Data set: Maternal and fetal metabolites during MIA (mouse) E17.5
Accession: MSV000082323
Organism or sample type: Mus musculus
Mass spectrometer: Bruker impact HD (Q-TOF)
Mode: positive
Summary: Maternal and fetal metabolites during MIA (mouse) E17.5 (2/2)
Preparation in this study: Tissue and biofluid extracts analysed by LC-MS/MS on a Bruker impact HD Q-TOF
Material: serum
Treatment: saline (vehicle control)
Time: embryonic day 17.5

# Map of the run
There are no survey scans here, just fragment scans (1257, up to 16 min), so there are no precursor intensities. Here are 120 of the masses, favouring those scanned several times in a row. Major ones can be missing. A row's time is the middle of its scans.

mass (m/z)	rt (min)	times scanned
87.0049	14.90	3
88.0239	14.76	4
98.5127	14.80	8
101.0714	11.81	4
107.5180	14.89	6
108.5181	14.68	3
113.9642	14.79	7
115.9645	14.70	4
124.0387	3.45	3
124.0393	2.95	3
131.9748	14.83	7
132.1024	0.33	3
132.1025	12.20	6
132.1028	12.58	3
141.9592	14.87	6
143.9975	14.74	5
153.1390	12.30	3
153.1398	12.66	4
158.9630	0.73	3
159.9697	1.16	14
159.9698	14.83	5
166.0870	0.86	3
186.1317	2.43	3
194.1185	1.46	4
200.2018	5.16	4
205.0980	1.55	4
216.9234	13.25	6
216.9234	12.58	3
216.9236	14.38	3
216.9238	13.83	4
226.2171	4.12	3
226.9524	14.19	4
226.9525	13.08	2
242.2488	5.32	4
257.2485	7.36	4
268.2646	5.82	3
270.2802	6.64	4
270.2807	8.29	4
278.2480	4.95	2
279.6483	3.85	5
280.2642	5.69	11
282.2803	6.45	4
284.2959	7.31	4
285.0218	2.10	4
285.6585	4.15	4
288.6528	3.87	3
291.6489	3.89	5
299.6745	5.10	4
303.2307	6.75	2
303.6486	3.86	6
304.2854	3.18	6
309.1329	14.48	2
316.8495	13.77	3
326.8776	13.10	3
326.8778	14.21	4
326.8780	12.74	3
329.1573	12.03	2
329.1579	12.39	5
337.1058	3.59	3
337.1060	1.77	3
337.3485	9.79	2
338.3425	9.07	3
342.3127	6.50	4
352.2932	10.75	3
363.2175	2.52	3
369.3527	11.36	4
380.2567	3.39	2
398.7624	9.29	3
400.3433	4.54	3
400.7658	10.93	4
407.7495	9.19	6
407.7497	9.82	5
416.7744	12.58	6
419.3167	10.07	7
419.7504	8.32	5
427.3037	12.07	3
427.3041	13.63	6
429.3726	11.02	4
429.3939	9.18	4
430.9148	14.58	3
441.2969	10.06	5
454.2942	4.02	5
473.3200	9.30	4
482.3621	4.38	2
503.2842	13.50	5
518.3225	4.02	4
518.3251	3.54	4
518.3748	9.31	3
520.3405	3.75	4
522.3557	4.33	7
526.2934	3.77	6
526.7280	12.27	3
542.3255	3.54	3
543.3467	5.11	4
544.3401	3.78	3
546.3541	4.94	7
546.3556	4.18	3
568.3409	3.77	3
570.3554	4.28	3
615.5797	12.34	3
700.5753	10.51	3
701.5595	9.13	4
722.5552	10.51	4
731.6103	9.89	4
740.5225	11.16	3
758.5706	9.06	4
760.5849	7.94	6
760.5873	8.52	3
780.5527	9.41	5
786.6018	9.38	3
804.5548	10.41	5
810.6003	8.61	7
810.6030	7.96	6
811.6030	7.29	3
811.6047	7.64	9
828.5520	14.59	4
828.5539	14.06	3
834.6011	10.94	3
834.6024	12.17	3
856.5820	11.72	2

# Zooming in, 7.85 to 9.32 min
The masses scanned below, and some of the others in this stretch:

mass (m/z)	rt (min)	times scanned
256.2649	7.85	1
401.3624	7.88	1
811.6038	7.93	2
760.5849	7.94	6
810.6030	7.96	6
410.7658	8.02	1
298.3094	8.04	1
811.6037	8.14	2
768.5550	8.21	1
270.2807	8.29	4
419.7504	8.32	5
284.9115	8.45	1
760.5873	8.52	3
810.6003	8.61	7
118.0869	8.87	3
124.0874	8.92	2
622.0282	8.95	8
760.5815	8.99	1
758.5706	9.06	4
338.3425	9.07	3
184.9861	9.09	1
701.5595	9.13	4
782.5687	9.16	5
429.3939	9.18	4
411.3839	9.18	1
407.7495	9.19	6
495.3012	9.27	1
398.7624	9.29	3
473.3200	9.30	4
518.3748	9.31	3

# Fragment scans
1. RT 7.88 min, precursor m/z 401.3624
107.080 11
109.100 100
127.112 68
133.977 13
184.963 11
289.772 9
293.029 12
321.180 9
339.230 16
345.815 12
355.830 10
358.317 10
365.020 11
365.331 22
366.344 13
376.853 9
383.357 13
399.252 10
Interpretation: Ion formula C24H49O4+; adduct and structure open. Confidence 0.91.
Peak assignments:
127.112: C8H15O+
109.100: C8H13+

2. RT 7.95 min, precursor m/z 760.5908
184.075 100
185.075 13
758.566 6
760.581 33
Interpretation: Ion C42H83NO8P+, likely [M+H]+ of C42H82NO8P; structure open. A better scan would help confirm this. Confidence 0.85.
Peak assignments:
760.581: precursor
184.075: C12H10NO+

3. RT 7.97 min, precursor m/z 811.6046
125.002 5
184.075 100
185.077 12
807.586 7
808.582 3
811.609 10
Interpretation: Likely the lipid PC 38:4 (C46H84NO8P, [M+H]+). The selected precursor is its M+1 isotope peak. Confidence 0.85.

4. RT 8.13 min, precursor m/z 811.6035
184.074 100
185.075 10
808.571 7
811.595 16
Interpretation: Likely the lipid PC 38:4 (C46H84NO8P, [M+H]+). The selected precursor is its M+1 isotope peak. Confidence 0.83.

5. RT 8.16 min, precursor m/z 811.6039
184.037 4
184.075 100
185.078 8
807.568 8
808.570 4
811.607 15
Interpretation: Likely the lipid PC 38:4 (C46H84NO8P, [M+H]+). The selected precursor is its M+1 isotope peak. Confidence 0.80.

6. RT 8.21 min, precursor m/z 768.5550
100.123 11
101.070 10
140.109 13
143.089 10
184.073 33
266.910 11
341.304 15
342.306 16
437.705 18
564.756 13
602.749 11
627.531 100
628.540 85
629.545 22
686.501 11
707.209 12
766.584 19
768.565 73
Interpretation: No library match. No confident formula. Precursor loses C2H8NO4P to 627.531.

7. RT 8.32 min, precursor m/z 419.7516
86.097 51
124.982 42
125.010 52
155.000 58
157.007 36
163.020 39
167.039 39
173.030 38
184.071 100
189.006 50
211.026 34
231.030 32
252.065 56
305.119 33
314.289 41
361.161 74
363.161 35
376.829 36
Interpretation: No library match. No confident formula.

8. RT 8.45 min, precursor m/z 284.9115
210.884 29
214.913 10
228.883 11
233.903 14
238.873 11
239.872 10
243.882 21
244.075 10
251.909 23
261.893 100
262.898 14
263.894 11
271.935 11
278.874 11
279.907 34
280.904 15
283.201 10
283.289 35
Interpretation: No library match. No confident formula.

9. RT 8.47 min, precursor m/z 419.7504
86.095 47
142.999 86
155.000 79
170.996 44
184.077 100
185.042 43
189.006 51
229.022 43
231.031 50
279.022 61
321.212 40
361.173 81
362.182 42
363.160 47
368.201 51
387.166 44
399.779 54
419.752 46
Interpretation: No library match. No confident formula.

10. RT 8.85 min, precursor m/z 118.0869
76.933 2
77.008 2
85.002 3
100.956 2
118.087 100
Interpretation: Ion formula probably C5H12NO2+.

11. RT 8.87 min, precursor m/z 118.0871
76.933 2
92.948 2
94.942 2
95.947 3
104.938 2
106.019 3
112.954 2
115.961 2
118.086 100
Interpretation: Ion formula C5H12NO2+; adduct and structure open. A better scan would help confirm this.

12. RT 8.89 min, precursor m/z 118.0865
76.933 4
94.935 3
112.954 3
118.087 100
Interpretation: Ion formula C5H12NO2+; adduct and structure open.

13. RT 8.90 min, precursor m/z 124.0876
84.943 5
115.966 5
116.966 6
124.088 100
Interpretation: Ion formula probably C6H10N3+. A better scan would help confirm this.

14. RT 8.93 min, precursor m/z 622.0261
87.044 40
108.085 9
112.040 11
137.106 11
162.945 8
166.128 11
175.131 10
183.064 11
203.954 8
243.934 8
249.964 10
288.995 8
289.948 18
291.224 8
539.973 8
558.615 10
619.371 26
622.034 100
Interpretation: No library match. No confident formula.

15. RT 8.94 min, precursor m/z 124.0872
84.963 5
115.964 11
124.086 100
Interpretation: Ion formula probably C6H10N3+.

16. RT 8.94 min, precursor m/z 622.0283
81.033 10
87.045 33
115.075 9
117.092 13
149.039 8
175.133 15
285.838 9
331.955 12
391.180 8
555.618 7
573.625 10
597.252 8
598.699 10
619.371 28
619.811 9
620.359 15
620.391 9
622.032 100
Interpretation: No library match. No confident formula.

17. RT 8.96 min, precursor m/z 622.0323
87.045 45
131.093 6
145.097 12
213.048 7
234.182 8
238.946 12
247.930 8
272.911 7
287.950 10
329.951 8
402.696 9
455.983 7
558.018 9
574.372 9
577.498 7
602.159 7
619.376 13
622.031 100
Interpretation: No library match. No confident formula. Precursor loses CH2O2 + H2O to 558.018.

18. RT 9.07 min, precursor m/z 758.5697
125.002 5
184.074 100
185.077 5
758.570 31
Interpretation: A weak lead: PC 34:2, C42H80NO8P, [M+H]+. Confidence 0.54.
Peak assignments:
758.570: precursor
184.074: C5H15NO4P+

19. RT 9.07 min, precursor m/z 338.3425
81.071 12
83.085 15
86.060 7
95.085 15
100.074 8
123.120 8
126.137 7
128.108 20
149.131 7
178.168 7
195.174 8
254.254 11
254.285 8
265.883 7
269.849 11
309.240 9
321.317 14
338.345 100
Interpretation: A weak lead: FA 22:1 amide, C22H43NO, [M+H]+.

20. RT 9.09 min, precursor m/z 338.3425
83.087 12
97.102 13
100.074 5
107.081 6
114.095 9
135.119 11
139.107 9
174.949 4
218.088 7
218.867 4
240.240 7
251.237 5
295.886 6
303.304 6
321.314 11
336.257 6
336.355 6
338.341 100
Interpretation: Ion formula C22H44NO+; adduct and structure open.

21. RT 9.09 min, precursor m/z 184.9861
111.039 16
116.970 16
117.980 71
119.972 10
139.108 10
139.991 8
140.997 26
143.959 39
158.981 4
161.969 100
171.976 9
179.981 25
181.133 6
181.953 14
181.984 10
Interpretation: Likely inorganic or metal-containing ion. Confidence 0.80.

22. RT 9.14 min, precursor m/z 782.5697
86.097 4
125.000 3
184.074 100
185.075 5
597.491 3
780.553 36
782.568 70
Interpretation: Ion formula probably C44H81NO8P+. Confidence 0.70. Likely class: Glycerophospholipids.
Peak assignments:
782.568: precursor
184.074: C5H15NO4P+

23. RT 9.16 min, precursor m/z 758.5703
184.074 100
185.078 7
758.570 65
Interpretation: A weak lead: PC 34:2, C42H80NO8P, [M+H]+. Confidence 0.54.
Peak assignments:
758.570: precursor
184.074: C5H15NO4P+

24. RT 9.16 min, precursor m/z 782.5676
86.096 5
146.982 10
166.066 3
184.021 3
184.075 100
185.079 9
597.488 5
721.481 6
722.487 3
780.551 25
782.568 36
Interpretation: Ion formula probably C44H81NO8P+. Confidence 0.70.
Peak assignments:
782.568: precursor
86.096: C5H12N+

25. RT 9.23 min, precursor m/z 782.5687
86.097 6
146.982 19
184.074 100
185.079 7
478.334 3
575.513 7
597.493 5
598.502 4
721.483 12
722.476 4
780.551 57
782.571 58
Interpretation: Ion formula probably C44H81NO8P+. Confidence 0.70.
Peak assignments:
782.571: precursor
575.513: C34H72O4P+
86.097: C5H12N+

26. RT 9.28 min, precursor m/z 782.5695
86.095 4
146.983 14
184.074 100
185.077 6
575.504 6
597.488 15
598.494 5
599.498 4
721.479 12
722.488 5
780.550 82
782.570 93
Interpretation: Ion formula probably C44H81NO8P+. Confidence 0.70.
Peak assignments:
782.570: precursor
575.504: C37H67O4+
146.983: C4H4O4P+

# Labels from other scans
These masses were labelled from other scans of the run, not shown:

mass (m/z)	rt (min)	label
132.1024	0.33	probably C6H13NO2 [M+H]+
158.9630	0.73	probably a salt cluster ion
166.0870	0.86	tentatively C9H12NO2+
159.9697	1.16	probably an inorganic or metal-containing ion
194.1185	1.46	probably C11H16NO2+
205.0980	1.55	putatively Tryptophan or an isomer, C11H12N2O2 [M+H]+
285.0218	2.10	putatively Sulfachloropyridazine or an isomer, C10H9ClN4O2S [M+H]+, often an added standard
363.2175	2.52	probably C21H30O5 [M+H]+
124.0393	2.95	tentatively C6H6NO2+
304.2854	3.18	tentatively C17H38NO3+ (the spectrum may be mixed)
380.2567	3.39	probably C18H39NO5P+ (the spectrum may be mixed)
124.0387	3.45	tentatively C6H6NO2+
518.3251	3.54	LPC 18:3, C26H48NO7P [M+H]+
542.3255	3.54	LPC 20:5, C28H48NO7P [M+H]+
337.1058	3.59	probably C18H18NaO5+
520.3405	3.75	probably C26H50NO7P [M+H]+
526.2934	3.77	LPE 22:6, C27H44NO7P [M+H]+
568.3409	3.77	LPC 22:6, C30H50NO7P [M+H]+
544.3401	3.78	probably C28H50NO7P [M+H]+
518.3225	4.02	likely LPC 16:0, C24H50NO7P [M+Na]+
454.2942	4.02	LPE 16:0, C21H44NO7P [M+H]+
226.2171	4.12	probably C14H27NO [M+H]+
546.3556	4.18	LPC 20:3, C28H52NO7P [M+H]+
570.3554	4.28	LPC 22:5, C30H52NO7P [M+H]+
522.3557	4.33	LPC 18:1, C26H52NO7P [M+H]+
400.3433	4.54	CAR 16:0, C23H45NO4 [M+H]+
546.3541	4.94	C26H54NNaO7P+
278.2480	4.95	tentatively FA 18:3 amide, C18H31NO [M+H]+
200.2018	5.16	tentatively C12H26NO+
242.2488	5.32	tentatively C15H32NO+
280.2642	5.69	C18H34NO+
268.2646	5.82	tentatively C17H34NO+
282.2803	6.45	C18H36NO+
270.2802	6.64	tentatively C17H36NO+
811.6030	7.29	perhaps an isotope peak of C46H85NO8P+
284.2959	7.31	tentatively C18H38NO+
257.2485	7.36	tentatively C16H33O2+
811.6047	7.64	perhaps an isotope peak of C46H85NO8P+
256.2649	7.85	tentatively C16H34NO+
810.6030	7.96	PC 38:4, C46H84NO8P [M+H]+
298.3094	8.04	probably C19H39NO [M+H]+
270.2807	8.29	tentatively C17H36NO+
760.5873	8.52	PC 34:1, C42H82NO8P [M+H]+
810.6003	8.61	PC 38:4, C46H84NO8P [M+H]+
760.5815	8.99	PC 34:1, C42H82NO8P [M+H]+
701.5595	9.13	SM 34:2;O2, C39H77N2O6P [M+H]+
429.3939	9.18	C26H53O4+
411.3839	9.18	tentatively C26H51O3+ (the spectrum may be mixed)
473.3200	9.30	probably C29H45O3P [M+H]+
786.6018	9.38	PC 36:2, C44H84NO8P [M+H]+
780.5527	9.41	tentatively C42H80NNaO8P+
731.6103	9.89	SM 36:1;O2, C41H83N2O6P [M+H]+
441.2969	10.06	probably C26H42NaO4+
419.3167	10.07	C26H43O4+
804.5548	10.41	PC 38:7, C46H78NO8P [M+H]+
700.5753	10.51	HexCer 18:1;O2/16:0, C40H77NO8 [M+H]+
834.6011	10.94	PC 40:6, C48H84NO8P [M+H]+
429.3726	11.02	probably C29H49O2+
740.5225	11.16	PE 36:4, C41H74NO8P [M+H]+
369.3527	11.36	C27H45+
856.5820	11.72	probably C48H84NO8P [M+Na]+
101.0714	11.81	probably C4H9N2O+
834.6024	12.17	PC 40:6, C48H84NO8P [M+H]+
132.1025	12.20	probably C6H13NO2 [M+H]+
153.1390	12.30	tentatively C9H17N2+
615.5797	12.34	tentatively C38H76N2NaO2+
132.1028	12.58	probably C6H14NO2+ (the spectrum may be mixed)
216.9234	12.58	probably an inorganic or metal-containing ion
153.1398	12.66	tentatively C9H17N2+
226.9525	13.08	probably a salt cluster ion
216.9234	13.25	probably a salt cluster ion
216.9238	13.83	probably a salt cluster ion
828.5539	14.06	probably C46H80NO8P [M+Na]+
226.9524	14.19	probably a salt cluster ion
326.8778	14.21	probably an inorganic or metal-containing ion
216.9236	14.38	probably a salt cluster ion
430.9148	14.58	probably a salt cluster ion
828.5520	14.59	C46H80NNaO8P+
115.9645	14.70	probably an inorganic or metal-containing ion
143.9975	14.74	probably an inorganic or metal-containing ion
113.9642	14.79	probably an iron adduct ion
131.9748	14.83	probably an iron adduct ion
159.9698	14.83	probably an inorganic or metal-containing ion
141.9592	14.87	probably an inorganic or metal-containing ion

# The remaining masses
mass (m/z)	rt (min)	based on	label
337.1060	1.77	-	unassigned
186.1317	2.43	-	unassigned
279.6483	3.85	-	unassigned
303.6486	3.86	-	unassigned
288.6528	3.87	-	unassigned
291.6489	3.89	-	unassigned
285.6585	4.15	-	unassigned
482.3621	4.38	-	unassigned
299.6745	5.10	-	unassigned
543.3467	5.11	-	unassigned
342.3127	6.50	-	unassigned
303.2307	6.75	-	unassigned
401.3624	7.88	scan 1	C24H49O4+
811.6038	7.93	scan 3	perhaps an isotope peak of C46H85NO8P+
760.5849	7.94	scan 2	probably C42H82NO8P [M+H]+
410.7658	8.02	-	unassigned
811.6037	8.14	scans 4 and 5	perhaps an isotope peak of C46H85NO8P+
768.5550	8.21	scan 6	unassigned
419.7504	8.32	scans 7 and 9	unassigned
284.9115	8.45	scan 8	unassigned
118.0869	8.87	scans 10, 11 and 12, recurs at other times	tentatively C5H12NO2+ (perhaps background, or a peak's tail)
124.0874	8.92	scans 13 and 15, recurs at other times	tentatively C6H10N3+ (perhaps background, or a peak's tail)
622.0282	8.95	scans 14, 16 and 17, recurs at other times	unassigned (perhaps background, or a peak's tail)
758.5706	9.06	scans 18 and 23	tentatively PC 34:2, C42H80NO8P [M+H]+
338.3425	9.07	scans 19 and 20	tentatively FA 22:1 amide, C22H43NO [M+H]+, usually a lab contaminant
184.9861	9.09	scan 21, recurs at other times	probably an inorganic or metal-containing ion (perhaps background, or a peak's tail)
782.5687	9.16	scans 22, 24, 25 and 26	tentatively C44H81NO8P+
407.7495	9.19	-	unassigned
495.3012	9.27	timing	probably [M+Na]+ of the molecule that gives 473.3200 (C29H45O3P)
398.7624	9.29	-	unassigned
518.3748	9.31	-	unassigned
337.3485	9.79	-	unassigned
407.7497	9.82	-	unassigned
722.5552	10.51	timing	probably [M+Na]+ of the molecule that gives 700.5753 (HexCer 18:1;O2/16:0)
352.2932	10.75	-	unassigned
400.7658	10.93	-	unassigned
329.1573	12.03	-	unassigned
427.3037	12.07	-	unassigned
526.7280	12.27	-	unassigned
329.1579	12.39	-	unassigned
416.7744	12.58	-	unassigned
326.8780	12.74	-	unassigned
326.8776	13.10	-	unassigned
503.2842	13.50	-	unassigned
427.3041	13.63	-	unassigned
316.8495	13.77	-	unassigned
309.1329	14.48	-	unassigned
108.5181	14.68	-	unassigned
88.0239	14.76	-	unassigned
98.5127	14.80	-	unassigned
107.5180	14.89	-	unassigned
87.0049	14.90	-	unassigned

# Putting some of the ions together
- At 9.30 min, 2 masses probably come from one molecule, C29H45O3P: 473.3200 [M+H]+ and 495.3012 [M+Na]+.
- At 10.51 min, 2 masses probably come from one molecule, HexCer 18:1;O2/16:0 (C40H77NO8): 700.5753 [M+H]+ and 722.5552 [M+Na]+.